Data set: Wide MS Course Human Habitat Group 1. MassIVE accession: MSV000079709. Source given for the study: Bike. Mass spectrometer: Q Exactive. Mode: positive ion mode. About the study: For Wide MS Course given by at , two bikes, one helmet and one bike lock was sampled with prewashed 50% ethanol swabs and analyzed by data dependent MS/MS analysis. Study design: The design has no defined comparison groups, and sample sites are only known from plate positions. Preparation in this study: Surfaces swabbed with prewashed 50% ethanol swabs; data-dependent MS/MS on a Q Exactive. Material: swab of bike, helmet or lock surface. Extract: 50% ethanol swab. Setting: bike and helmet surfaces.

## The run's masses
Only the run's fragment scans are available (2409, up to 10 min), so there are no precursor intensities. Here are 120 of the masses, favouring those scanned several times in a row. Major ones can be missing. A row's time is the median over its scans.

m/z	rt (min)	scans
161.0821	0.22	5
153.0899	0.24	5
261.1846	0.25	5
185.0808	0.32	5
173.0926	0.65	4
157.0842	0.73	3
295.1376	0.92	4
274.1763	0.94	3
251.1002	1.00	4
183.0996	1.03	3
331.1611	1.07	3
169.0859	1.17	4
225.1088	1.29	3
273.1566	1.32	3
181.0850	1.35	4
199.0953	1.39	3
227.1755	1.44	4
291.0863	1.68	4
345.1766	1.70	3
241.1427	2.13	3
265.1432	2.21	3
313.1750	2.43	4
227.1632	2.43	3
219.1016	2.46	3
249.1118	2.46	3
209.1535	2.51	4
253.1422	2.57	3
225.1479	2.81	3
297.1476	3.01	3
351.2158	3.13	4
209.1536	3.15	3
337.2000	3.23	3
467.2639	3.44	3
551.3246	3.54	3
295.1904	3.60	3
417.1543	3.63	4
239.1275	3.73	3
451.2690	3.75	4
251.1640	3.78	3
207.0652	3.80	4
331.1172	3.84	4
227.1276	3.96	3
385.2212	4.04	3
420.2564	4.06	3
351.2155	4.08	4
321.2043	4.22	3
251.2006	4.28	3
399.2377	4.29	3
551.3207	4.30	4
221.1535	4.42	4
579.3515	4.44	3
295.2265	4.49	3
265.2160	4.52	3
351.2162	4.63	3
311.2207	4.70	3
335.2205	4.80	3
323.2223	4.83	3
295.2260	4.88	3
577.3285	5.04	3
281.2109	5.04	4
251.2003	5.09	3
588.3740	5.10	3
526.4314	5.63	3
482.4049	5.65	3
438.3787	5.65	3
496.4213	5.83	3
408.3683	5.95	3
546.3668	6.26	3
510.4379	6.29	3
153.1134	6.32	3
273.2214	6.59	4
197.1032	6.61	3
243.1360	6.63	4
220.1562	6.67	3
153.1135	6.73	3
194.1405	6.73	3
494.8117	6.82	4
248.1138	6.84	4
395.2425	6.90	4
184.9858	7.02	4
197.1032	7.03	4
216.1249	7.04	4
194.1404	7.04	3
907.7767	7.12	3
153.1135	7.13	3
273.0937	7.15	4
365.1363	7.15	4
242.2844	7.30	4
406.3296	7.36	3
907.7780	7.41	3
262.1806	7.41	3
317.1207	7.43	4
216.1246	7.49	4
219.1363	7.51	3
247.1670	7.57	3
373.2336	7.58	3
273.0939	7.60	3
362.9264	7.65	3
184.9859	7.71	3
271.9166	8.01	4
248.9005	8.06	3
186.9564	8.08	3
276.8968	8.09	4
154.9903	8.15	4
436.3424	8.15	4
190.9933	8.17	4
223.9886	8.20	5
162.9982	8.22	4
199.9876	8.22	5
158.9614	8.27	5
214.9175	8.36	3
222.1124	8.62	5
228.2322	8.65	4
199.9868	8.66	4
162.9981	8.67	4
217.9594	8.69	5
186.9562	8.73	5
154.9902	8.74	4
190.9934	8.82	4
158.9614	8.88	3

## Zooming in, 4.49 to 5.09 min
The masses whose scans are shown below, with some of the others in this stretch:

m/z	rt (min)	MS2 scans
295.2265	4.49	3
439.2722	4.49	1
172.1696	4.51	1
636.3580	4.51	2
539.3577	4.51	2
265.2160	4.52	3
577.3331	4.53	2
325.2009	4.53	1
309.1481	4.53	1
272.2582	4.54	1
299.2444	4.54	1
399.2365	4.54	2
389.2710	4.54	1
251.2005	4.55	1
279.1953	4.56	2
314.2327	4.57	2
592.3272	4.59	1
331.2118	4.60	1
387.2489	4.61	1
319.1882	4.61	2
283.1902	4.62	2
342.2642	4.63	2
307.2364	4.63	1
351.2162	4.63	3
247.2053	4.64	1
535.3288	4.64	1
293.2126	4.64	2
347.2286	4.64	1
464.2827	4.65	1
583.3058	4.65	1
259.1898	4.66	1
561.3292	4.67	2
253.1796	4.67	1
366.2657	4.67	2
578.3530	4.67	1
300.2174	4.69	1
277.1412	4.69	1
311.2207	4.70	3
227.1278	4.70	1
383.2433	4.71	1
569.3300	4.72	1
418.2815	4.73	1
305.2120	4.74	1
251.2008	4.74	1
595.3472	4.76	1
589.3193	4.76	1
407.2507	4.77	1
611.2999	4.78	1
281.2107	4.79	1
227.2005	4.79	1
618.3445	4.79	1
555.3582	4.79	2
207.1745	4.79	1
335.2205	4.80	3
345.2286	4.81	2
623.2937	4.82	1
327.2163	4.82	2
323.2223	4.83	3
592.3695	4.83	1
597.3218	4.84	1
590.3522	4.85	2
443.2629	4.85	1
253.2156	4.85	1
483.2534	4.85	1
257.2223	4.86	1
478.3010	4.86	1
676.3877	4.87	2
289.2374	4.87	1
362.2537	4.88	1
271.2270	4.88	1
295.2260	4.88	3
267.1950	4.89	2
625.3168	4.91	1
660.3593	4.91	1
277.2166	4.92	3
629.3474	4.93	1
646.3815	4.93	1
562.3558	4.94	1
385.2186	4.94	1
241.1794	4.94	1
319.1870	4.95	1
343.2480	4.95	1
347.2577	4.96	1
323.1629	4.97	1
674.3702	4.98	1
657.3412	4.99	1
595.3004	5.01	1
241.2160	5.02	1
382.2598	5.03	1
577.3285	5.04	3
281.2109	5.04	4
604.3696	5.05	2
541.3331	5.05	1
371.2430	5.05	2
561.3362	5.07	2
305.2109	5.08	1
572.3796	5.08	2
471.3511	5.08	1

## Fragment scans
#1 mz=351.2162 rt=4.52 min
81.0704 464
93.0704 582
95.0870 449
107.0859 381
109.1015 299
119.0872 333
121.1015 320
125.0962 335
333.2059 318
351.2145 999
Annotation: Mass differences fit H2O to 333.2059. Low-mass fragments fit 109.1015 C8H13+, 107.0859 C8H11+, 93.0704 C7H9+, 81.0704 C6H9+. Formula: undetermined. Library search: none.

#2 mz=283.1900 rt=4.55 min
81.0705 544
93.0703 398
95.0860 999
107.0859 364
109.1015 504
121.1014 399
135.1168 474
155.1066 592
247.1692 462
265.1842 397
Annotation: Ion formula C16H27O4+; adduct and structure open.
Annotated peaks: 81.0705 = C6H9+; 93.0703 = C7H9+; 95.0860 = C7H11+; 107.0859 = C8H11+; 109.1015 = C8H13+; 135.1168 = C10H15+; 155.1066 = C9H15O2+; 247.1692 = C16H23O2+

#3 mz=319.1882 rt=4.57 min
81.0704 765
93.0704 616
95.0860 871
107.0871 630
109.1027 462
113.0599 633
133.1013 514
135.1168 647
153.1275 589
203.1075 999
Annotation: Low-mass fragments fit 153.1275 C10H17O+, 135.1168 C10H15+, 133.1013 C10H13+, 113.0599 C6H9O2+, 95.0860 C7H11+, 93.0704 C7H9+, 81.0704 C6H9+. Formula: undetermined. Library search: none.

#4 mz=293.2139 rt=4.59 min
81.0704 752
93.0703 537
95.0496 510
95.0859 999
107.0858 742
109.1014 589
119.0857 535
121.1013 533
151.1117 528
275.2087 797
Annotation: Low-mass fragments fit 93.0703 C7H9+, 81.0704 C6H9+. Formula: undetermined. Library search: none.

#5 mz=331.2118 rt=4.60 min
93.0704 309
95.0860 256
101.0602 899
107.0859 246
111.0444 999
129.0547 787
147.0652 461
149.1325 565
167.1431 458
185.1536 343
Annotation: Likely formula C17H30O6 ([M+H]+, ion C17H31O6+).
Candidates for C17H30O6 [M+H]+, with the chance of each: O=C(O)CCCCCCCCCCOC(=O)CCCCC(=O)O (in silico), p=0.08; CCCCCCCCC(CC(=O)O)OC(=O)CCCCC(=O)O (in silico), p=0.03; something else, p=0.89
Annotated peaks: 93.0704 = C7H9+; 95.0860 = C7H11+; 101.0602 = C5H9O2+; 107.0859 = C8H11+; 111.0444 = C6H7O2+; 129.0547 = C6H9O3+; 147.0652 = C6H11O4+; 149.1325 = C11H17+; 167.1431 = C11H19O+; 185.1536 = C11H21O2+

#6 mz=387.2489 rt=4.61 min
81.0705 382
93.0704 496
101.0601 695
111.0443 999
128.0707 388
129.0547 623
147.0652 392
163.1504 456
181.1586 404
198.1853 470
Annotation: Formula C19H34N2O6 ([M+H]+), rings plus double bonds: 4. No structure assigned.
Annotated peaks: 81.0705 = C6H9+; 93.0704 = C7H9+; 101.0601 = C5H9O2+; 111.0443 = C6H7O2+; 128.0707 = C6H10NO2+; 129.0547 = C6H9O3+; 147.0652 = C6H11O4+; 181.1586 = C12H21O+; 198.1853 = C12H24NO+

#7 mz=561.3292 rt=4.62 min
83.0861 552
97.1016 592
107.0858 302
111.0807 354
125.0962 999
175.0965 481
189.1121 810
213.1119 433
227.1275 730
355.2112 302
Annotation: Best ion formula, uncertain: C28H49O11+.
Annotated peaks: 83.0861 = C6H11+; 97.1016 = C7H13+; 107.0858 = C8H11+; 111.0807 = C7H11O+; 175.0965 = C8H15O4+; 189.1121 = C9H17O4+; 213.1119 = C11H17O4+; 227.1275 = C12H19O4+; 355.2112 = C19H31O6+

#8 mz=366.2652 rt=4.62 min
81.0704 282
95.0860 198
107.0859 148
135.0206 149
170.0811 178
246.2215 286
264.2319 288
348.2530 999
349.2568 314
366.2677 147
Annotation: Low-mass fragments fit 170.0811 C8H12NO3+, 107.0859 C8H11+, 95.0860 C7H11+, 81.0704 C6H9+. Formula: undetermined. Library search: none.

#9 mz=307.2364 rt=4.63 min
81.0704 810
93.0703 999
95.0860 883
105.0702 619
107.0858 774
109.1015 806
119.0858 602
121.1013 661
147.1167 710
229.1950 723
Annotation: Low-mass fragments fit 147.1167 C11H15+, 119.0858 C9H11+, 109.1015 C8H13+, 107.0858 C8H11+, 105.0702 C8H9+, 95.0860 C7H11+, 93.0703 C7H9+, 81.0704 C6H9+. Formula: undetermined. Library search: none.

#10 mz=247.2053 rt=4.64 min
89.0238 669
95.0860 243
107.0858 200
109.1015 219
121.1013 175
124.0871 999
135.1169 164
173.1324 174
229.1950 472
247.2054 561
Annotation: Ion formula C17H27O+; adduct and structure open.
Annotated peaks: 95.0860 = C7H11+; 107.0858 = C8H11+; 109.1015 = C8H13+; 135.1169 = C10H15+; 173.1324 = C13H17+; 229.1950 = C17H25+; 247.2054 = C17H27O+ (precursor)

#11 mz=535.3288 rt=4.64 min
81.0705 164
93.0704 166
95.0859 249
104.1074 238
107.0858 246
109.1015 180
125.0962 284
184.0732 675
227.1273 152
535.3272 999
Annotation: Low-mass fragments fit 109.1015 C8H13+, 107.0858 C8H11+, 104.1074 C5H14NO+, 95.0859 C7H11+, 93.0704 C7H9+, 81.0705 C6H9+. Possible markers: 104.1074 (choline). Formula: undetermined. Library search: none.

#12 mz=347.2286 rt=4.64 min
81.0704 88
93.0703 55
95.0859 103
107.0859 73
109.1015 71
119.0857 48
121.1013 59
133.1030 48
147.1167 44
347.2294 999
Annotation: Low-mass fragments fit 147.1167 C11H15+, 119.0857 C9H11+, 109.1015 C8H13+, 107.0859 C8H11+, 95.0859 C7H11+, 93.0703 C7H9+, 81.0704 C6H9+. Formula candidates: C15H31N4O5+ 0.36. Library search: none.

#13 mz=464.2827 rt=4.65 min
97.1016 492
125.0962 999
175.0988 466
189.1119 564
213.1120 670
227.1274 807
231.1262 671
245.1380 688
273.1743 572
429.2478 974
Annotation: Ion formula C22H42NO9+; adduct and structure open.
Annotated peaks: 97.1016 = C7H13+; 175.0988 = C11H13NO+•; 189.1119 = C9H17O4+; 213.1120 = C11H17O4+; 227.1274 = C12H19O4+; 231.1262 = C14H17NO2+•; 245.1380 = C12H21O5+; 429.2478 = C22H37O8+

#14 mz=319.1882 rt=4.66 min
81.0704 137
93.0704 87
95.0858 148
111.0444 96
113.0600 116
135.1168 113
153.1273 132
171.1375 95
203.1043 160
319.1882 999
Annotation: Low-mass fragments fit 153.1273 C10H17O+, 135.1168 C10H15+, 113.0600 C6H9O2+, 111.0444 C6H7O2+, 95.0858 C7H11+, 93.0704 C7H9+, 81.0704 C6H9+. Formula: undetermined. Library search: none.

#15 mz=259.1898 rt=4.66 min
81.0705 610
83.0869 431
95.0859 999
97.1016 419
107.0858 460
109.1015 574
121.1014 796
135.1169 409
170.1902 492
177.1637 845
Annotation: Low-mass fragments fit 109.1015 C8H13+, 97.1016 C7H13+, 95.0859 C7H11+, 81.0705 C6H9+. Formula: undetermined. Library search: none.

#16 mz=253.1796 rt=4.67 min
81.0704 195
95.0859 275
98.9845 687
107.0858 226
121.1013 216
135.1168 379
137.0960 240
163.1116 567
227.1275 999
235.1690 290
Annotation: Ion formula C15H25O3+; adduct and structure open.
Annotated peaks: 81.0704 = C6H9+; 95.0859 = C7H11+; 107.0858 = C8H11+; 135.1168 = C10H15+; 137.0960 = C9H13O+; 163.1116 = C11H15O+; 235.1690 = C15H23O2+

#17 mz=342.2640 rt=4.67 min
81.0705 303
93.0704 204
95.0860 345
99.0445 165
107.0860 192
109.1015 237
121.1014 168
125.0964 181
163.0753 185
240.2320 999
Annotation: Ion formula C19H36NO4+; adduct and structure open.
Annotated peaks: 81.0705 = C6H9+; 93.0704 = C7H9+; 95.0860 = C7H11+; 99.0445 = C5H7O2+; 107.0860 = C8H11+; 109.1015 = C8H13+; 163.0753 = C10H11O2+; 240.2320 = C15H30NO+

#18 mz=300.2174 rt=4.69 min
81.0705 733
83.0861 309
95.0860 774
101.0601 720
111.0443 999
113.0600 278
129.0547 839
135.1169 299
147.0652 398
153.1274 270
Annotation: Likely formula C16H26O4 ([M+NH4]+, ion C16H30NO4+).
Annotated peaks: 81.0705 = C6H9+; 83.0861 = C6H11+; 95.0860 = C7H11+; 101.0601 = C5H9O2+; 111.0443 = C6H7O2+; 113.0600 = C6H9O2+; 129.0547 = C6H9O3+; 135.1169 = C10H15+; 147.0652 = C6H11O4+; 153.1274 = C10H17O+

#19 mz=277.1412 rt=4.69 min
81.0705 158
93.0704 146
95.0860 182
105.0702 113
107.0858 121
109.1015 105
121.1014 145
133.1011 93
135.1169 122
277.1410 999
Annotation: Likely formula C14H22O4 ([M+Na]+, ion C14H22NaO4+).
Annotated peaks: 81.0705 = C6H9+; 93.0704 = C7H9+; 95.0860 = C7H11+; 105.0702 = C8H9+; 107.0858 = C8H11+; 109.1015 = C8H13+; 133.1011 = C10H13+; 135.1169 = C10H15+; 277.1410 = C14H22NaO4+ (precursor)

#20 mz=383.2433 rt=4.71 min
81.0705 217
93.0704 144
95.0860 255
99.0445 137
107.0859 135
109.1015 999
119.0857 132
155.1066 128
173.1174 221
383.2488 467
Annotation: Best ion formula, uncertain: C21H35O6+.
Annotated peaks: 81.0705 = C6H9+; 93.0704 = C7H9+; 95.0860 = C7H11+; 99.0445 = C5H7O2+; 107.0859 = C8H11+; 109.1015 = C8H13+; 119.0857 = C9H11+; 155.1066 = C9H15O2+; 173.1174 = C9H17O3+

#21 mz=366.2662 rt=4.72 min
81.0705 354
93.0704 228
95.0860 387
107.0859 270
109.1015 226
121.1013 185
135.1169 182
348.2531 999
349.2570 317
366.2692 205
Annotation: Low-mass fragments fit 135.1169 C10H15+, 109.1015 C8H13+, 107.0859 C8H11+, 95.0860 C7H11+, 93.0704 C7H9+, 81.0705 C6H9+. Formula: undetermined. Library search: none.

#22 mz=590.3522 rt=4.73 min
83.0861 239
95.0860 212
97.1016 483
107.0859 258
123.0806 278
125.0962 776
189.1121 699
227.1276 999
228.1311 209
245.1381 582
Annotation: Best ion formula, uncertain: C29H52NO11+. This scan alone may not settle the call.
Annotated peaks: 83.0861 = C6H11+; 95.0860 = C7H11+; 97.1016 = C7H13+; 107.0859 = C8H11+; 189.1121 = C9H17O4+; 227.1276 = C12H19O4+; 245.1381 = C12H21O5+

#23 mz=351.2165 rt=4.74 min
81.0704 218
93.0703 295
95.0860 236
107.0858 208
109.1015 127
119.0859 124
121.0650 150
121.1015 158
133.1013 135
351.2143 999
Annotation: Formula candidates: C20H31O5+ 0.84. Under C20H31O5+: fragment formulas: 133.1013 C10H13+, 121.0650 C8H9O+, 119.0859 C9H11+, 109.1015 C8H13+, 107.0858 C8H11+, 95.0860 C7H11+, 93.0703 C7H9+, 81.0704 C6H9+. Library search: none.

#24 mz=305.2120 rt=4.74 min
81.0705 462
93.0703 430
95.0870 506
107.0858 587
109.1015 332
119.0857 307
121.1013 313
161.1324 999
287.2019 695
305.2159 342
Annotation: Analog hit: FA 18:4;O | [M+H-H2O]+ | delta +30.0106 | +CH2O. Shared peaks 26, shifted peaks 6. Ion formula C19H29O3+. The formula is firmer than the structure.
Annotated peaks: 81.0705 = C6H9+; 93.0703 = C7H9+; 107.0858 = C8H11+; 109.1015 = C8H13+; 119.0857 = C9H11+; 161.1324 = C12H17+; 287.2019 = C19H27O2+

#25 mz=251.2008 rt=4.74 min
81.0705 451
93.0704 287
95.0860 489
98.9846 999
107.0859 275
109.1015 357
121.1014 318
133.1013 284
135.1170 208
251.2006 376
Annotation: Ion formula C16H27O2+; adduct and structure open.
Annotated peaks: 81.0705 = C6H9+; 93.0704 = C7H9+; 95.0860 = C7H11+; 107.0859 = C8H11+; 109.1015 = C8H13+; 133.1013 = C10H13+; 135.1170 = C10H15+; 251.2006 = C16H27O2+ (precursor)

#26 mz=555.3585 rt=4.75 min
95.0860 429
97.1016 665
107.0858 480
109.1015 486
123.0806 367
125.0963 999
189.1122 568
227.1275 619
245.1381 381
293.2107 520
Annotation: Low-mass fragments fit 109.1015 C8H13+, 107.0858 C8H11+, 97.1016 C7H13+, 95.0860 C7H11+. Formula: undetermined. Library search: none.

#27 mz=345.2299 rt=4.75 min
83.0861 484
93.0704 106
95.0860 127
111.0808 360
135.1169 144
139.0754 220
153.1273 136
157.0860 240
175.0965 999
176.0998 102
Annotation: Low-mass fragments fit 153.1273 C10H17O+, 135.1169 C10H15+, 111.0808 C7H11O+, 95.0860 C7H11+, 93.0704 C7H9+, 83.0861 C6H11+. Formula: undetermined. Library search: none.

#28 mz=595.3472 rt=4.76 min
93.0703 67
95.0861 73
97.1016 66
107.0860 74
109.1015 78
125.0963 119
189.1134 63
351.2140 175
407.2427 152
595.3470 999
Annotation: Low-mass fragments fit 109.1015 C8H13+, 107.0860 C8H11+, 97.1016 C7H13+, 95.0861 C7H11+, 93.0703 C7H9+. Formula: undetermined. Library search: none.

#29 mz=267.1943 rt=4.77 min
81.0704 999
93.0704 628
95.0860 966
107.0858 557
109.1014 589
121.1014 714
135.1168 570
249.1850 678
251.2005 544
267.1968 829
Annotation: Ion formula C16H27O3+; adduct and structure open.
Annotated peaks: 81.0704 = C6H9+; 93.0704 = C7H9+; 95.0860 = C7H11+; 107.0858 = C8H11+; 109.1014 = C8H13+; 135.1168 = C10H15+; 249.1850 = C16H25O2+; 267.1968 = C16H27O3+ (precursor)

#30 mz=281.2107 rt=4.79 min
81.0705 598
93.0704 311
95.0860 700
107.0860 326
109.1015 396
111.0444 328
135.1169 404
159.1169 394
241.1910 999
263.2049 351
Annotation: Ion formula C17H29O3+; adduct and structure open.
Annotated peaks: 81.0705 = C6H9+; 93.0704 = C7H9+; 95.0860 = C7H11+; 107.0860 = C8H11+; 109.1015 = C8H13+; 111.0444 = C6H7O2+; 135.1169 = C10H15+

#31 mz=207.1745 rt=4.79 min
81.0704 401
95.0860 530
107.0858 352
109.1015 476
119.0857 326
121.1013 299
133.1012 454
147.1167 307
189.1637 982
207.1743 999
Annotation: Ion formula C14H23O+; adduct and structure open.
Annotated peaks: 81.0704 = C6H9+; 95.0860 = C7H11+; 107.0858 = C8H11+; 109.1015 = C8H13+; 119.0857 = C9H11+; 133.1012 = C10H13+; 147.1167 = C11H15+; 189.1637 = C14H21+; 207.1743 = C14H23O+ (precursor)

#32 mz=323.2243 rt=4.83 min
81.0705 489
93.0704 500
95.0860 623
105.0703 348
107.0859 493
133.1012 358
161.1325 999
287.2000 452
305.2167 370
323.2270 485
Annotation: Low-mass fragments fit 161.1325 C12H17+, 133.1012 C10H13+, 107.0859 C8H11+, 105.0703 C8H9+, 95.0860 C7H11+, 93.0704 C7H9+, 81.0705 C6H9+. Formula candidates: C16H35O4S+ 0.22. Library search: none.

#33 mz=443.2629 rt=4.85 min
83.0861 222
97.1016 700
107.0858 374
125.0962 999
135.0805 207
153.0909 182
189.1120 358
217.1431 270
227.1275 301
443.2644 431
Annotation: Ion formula C23H39O8+; adduct and structure open.
Annotated peaks: 83.0861 = C6H11+; 97.1016 = C7H13+; 107.0858 = C8H11+; 135.0805 = C9H11O+; 153.0909 = C9H13O2+; 189.1120 = C9H17O4+; 217.1431 = C11H21O4+; 227.1275 = C12H19O4+; 443.2644 = C23H39O8+ (precursor)

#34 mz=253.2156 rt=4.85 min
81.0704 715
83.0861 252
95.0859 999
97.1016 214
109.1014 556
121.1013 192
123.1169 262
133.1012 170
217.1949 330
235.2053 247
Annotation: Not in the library, but it fragments like FA 20:2 offset by -56.0626 = -C4H8. (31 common, 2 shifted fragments) Ion C16H29O2+, neutral C16H28O2. Reads as C4H8 fewer (shorter chain). Treat the relationship as a lead only.
Annotated peaks: 81.0704 = C6H9+; 83.0861 = C6H11+; 95.0859 = C7H11+; 97.1016 = C7H13+; 109.1014 = C8H13+; 123.1169 = C9H15+; 133.1012 = C10H13+; 217.1949 = C16H25+; 235.2053 = C16H27O+

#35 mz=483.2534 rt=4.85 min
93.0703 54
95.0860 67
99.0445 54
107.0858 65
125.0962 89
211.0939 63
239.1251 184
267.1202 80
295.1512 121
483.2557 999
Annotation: Best ion formula, uncertain: C23H40NaO9+.
Annotated peaks: 93.0703 = C7H9+; 95.0860 = C7H11+; 99.0445 = C5H7O2+; 107.0858 = C8H11+; 211.0939 = C9H16NaO4+; 239.1251 = C11H20NaO4+; 267.1202 = C12H20NaO5+; 295.1512 = C14H24NaO5+; 483.2557 = C23H40NaO9+ (precursor)

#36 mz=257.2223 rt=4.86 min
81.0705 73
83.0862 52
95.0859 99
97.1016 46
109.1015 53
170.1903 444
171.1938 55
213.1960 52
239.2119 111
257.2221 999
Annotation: Best ion formula, uncertain: C14H29N2O2+.
Annotated peaks: 81.0705 = C6H9+; 83.0862 = C6H11+; 95.0859 = C7H11+; 97.1016 = C7H13+; 109.1015 = C8H13+; 170.1903 = C11H24N+; 213.1960 = C12H25N2O+; 239.2119 = C14H27N2O+; 257.2221 = C14H29N2O2+ (precursor)

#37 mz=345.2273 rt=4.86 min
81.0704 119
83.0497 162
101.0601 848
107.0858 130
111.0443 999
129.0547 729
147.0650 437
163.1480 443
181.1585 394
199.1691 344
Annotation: Likely formula C18H32O6 ([M+H]+, ion C18H33O6+).
Candidates for C18H32O6 [M+H]+, with the chance of each: O=C(O)CCCCCCCCCCCOC(=O)CCCCC(=O)O (in silico), p=0.12; something else, p=0.88
Annotated peaks: 81.0704 = C6H9+; 83.0497 = C5H7O+; 101.0601 = C5H9O2+; 107.0858 = C8H11+; 111.0443 = C6H7O2+; 129.0547 = C6H9O3+; 147.0650 = C6H11O4+; 163.1480 = C12H19+; 181.1585 = C12H21O+; 199.1691 = C12H23O2+

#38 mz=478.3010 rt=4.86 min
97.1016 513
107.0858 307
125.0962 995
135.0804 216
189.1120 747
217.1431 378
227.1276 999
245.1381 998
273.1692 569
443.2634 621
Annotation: Likely formula C23H40O9 ([M+NH4]+, ion C23H44NO9+). Likely class: Glycerolipids.
Candidates for C23H40O9 [M+NH4]+, with the chance of each: CCOC(=O)CCCCCCCC(=O)OCC(O)COC(=O)CCCCCCCC(=O)O (in silico), p=0.08; CCOC(=O)CCCCCCCC(=O)OCC(CO)OC(=O)CCCCCCCC(=O)O (in silico), p=0.06; CCOC(=O)CCCCCCCC(=O)OC(CO)COC(=O)CCCCCCCC(=O)O (in silico), p=0.03; something else, p=0.83
Annotated peaks: 97.1016 = C7H13+; 107.0858 = C8H11+; 135.0804 = C9H11O+; 189.1120 = C9H17O4+; 217.1431 = C11H21O4+; 227.1276 = C12H19O4+; 245.1381 = C12H21O5+; 273.1692 = C14H25O5+; 443.2634 = C23H39O8+

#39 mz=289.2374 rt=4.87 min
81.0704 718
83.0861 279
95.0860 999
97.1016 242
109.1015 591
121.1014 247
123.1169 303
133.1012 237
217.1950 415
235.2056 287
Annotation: Likely formula C16H32O4 ([M+H]+, ion C16H33O4+).
Annotated peaks: 81.0704 = C6H9+; 83.0861 = C6H11+; 95.0860 = C7H11+; 97.1016 = C7H13+; 109.1015 = C8H13+; 123.1169 = C9H15+; 133.1012 = C10H13+; 217.1950 = C16H25+; 235.2056 = C16H27O+

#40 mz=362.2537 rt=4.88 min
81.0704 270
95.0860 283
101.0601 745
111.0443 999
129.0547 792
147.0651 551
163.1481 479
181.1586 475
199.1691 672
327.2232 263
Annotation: Likely formula C18H32O6 ([M+NH4]+, ion C18H36NO6+). Likely class: Fatty Acyls.
Candidates for C18H32O6 [M+NH4]+, with the chance of each: O=C(O)CCCCCCCCCCCOC(=O)CCCCC(=O)O (in silico), p=0.12; something else, p=0.88
Annotated peaks: 81.0704 = C6H9+; 95.0860 = C7H11+; 101.0601 = C5H9O2+; 111.0443 = C6H7O2+; 129.0547 = C6H9O3+; 147.0651 = C6H11O4+; 163.1481 = C12H19+; 181.1586 = C12H21O+; 199.1691 = C12H23O2+

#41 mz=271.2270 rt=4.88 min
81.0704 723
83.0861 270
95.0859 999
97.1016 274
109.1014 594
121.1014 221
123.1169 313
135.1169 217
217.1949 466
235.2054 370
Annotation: Appears at about the same time as scan 39, and the two masses fit one molecule, C16H32O4, as [M+H]+ there and [M+H-H2O]+ here. So this ion is probably C16H31O3+.
Annotated peaks: 81.0704 = C6H9+; 83.0861 = C6H11+; 95.0859 = C7H11+; 97.1016 = C7H13+; 109.1014 = C8H13+; 123.1169 = C9H15+; 135.1169 = C10H15+; 217.1949 = C16H25+; 235.2054 = C16H27O+

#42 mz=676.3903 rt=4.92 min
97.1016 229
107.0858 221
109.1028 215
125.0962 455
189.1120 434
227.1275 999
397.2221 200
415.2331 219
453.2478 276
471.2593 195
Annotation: Low-mass fragments fit 107.0858 C8H11+, 97.1016 C7H13+. Formula: undetermined. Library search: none.

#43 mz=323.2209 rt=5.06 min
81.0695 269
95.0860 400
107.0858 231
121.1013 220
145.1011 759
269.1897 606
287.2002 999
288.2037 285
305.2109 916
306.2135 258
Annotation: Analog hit: FA 18:2;O3 | [M+H-2H2O]+ | delta +30.0106 | +CH2O. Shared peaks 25, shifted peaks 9. Ion formula C19H31O4+. Treat the relationship as a lead only.
Annotated peaks: 81.0695 = C6H9+; 95.0860 = C7H11+; 107.0858 = C8H11+; 145.1011 = C11H13+; 269.1897 = C19H25O+; 287.2002 = C19H27O2+; 305.2109 = C19H29O3+

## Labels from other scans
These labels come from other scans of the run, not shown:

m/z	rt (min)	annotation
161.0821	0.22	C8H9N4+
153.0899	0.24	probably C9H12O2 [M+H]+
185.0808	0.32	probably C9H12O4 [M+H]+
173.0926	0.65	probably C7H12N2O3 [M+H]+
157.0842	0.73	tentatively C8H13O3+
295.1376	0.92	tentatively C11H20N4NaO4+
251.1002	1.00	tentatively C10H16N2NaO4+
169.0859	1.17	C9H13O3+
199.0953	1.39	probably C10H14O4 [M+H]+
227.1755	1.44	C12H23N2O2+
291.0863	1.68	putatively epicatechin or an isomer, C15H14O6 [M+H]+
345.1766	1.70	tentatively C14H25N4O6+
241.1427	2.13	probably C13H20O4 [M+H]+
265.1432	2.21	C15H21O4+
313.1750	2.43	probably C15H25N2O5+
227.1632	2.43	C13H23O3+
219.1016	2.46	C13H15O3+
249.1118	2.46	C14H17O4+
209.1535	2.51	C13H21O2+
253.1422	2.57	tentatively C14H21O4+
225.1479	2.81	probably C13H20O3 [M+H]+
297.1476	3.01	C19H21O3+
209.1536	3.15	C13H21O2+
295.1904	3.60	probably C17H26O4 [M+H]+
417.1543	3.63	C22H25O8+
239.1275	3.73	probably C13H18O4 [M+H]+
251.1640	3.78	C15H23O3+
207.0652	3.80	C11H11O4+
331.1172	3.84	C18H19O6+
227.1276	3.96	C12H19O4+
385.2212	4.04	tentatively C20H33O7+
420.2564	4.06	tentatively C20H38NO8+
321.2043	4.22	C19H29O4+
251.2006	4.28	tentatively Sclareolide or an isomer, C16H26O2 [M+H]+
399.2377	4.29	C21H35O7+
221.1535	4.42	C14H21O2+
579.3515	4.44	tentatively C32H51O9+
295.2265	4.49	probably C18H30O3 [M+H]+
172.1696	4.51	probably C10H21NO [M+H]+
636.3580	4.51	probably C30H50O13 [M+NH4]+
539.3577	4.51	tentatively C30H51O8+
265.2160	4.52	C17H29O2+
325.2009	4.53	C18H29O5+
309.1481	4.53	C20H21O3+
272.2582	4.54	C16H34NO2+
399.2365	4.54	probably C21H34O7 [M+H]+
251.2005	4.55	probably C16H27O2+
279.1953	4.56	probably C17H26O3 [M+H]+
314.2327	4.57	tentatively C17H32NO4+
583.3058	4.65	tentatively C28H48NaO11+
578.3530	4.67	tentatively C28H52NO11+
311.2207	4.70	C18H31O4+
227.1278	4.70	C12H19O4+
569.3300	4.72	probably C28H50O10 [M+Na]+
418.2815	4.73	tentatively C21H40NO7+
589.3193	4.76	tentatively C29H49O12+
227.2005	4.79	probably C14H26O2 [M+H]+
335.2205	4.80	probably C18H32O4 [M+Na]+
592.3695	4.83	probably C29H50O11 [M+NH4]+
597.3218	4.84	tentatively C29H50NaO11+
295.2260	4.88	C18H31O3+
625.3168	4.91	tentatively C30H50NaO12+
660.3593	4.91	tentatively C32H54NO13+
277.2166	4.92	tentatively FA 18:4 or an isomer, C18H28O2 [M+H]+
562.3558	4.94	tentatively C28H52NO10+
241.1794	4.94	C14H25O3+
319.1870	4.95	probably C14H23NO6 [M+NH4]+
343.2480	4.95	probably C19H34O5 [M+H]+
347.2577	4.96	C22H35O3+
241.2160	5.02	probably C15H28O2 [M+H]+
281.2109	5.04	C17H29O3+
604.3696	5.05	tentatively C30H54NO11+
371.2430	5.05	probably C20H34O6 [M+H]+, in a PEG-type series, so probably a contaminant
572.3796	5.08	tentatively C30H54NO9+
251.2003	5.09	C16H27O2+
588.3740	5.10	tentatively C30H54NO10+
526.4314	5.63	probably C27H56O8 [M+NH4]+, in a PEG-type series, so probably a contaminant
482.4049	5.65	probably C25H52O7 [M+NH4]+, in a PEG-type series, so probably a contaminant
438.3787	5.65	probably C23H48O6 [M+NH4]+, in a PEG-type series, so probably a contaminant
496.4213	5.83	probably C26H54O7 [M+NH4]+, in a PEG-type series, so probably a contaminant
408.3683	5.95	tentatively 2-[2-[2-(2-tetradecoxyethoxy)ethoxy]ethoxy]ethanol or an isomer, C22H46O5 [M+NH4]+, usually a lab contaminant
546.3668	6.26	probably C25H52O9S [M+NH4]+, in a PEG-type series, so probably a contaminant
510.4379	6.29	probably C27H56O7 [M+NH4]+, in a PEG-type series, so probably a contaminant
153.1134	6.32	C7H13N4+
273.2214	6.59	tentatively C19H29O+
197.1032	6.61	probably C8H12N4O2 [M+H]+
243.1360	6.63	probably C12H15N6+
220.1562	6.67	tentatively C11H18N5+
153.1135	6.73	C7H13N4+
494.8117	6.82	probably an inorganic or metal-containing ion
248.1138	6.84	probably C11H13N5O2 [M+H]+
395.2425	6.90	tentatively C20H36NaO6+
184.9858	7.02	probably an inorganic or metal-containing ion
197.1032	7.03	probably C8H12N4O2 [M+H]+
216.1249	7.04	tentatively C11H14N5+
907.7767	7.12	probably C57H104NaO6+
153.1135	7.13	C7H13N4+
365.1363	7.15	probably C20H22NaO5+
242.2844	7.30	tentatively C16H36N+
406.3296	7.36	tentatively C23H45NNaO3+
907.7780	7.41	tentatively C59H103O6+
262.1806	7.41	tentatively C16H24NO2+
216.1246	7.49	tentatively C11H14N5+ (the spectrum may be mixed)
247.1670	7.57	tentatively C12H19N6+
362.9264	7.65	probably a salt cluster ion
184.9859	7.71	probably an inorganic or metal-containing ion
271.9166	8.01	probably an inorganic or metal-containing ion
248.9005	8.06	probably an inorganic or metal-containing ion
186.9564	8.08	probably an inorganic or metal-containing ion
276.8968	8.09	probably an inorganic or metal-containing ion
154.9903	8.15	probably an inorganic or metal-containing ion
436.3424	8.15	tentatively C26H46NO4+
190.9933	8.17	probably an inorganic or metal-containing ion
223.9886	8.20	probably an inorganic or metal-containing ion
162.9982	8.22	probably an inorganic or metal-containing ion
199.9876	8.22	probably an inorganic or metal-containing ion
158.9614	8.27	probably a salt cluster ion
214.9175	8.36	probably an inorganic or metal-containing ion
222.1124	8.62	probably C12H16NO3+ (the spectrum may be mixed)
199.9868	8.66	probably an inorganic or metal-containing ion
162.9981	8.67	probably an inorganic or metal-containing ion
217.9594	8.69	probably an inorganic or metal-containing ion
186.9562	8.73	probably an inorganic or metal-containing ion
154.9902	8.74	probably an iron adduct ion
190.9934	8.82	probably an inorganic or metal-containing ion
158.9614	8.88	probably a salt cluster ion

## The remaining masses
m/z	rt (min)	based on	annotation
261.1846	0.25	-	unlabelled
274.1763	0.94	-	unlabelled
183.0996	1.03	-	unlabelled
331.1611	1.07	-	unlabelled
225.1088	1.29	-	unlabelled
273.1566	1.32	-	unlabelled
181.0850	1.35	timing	probably [M+H-H2O]+ of the molecule that gives 199.0953 (C10H14O4)
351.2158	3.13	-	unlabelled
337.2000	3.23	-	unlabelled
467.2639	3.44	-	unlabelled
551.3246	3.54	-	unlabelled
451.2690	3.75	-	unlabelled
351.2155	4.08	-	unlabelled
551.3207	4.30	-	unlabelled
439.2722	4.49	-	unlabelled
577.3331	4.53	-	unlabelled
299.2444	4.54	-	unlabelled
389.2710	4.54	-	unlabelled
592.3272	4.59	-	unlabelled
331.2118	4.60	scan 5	probably C17H30O6 [M+H]+
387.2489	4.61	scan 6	probably C19H34N2O6 [M+H]+
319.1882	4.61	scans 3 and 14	unlabelled
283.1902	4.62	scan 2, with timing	probably [M+H]+ of the molecule that gives 300.2174 (C16H26O4)
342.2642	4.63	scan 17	C19H36NO4+
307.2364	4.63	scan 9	unlabelled
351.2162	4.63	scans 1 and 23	unlabelled
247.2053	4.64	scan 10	C17H27O+
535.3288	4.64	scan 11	unlabelled
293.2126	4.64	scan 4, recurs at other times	unlabelled (perhaps background, or a peak's tail)
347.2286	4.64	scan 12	unlabelled
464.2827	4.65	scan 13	C22H42NO9+
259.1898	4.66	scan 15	unlabelled
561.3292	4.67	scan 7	tentatively C28H49O11+
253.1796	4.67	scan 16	C15H25O3+
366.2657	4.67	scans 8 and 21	unlabelled
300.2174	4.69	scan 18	probably C16H26O4 [M+NH4]+
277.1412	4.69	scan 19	probably C14H22O4 [M+Na]+
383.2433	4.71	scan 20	tentatively C21H35O6+
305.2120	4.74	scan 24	C19H29O3+
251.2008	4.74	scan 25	C16H27O2+
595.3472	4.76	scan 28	unlabelled
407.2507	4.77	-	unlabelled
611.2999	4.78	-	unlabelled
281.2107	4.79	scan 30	C17H29O3+
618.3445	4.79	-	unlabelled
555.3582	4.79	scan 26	unlabelled
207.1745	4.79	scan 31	C14H23O+
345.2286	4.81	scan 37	probably C18H32O6 [M+H]+
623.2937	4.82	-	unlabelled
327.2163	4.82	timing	probably [M+H-H2O]+ of the molecule that gives 362.2537 (C18H32O6)
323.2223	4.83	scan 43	C19H31O4+
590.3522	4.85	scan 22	tentatively C29H52NO11+
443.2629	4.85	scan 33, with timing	probably [M+H-H2O]+ of the molecule that gives 478.3010 (C23H40O9)
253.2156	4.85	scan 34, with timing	probably [M+H-2H2O]+ of the molecule that gives 289.2374 (C16H32O4)
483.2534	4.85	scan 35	tentatively C23H40NaO9+
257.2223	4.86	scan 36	tentatively C14H29N2O2+
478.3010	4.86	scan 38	probably C23H40O9 [M+NH4]+
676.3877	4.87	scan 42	unlabelled
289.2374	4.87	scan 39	probably C16H32O4 [M+H]+
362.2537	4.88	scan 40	probably C18H32O6 [M+NH4]+
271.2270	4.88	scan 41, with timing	probably [M+H-H2O]+ of the molecule that gives 289.2374 (C16H32O4)
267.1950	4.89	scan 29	C16H27O3+
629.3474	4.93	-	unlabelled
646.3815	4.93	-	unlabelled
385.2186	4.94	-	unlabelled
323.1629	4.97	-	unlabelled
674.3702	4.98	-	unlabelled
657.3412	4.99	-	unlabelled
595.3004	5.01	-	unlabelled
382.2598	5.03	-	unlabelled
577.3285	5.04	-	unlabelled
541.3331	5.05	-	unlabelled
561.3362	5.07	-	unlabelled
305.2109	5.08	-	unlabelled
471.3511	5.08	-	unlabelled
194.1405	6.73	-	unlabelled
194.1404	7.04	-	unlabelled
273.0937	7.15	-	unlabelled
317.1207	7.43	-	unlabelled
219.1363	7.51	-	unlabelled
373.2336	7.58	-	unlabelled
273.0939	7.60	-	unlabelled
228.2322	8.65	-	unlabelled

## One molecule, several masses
- At 1.39 min, 2 masses probably come from one molecule, C10H14O4: 199.0953 [M+H]+ and 181.0850 [M+H-H2O]+.
- At 4.69 min, 2 masses probably come from one molecule, C16H26O4: 300.2174 [M+NH4]+ and 283.1902 [M+H]+.
- At 4.86 min, 2 masses probably come from one molecule, C23H40O9: 478.3010 [M+NH4]+ and 443.2629 [M+H-H2O]+.
- At 4.87 min, 3 masses probably come from one molecule, C16H32O4: 289.2374 [M+H]+, 271.2270 [M+H-H2O]+ and 253.2156 [M+H-2H2O]+.
- At 4.88 min, 2 masses probably come from one molecule, C18H32O6: 362.2537 [M+NH4]+ and 327.2163 [M+H-H2O]+.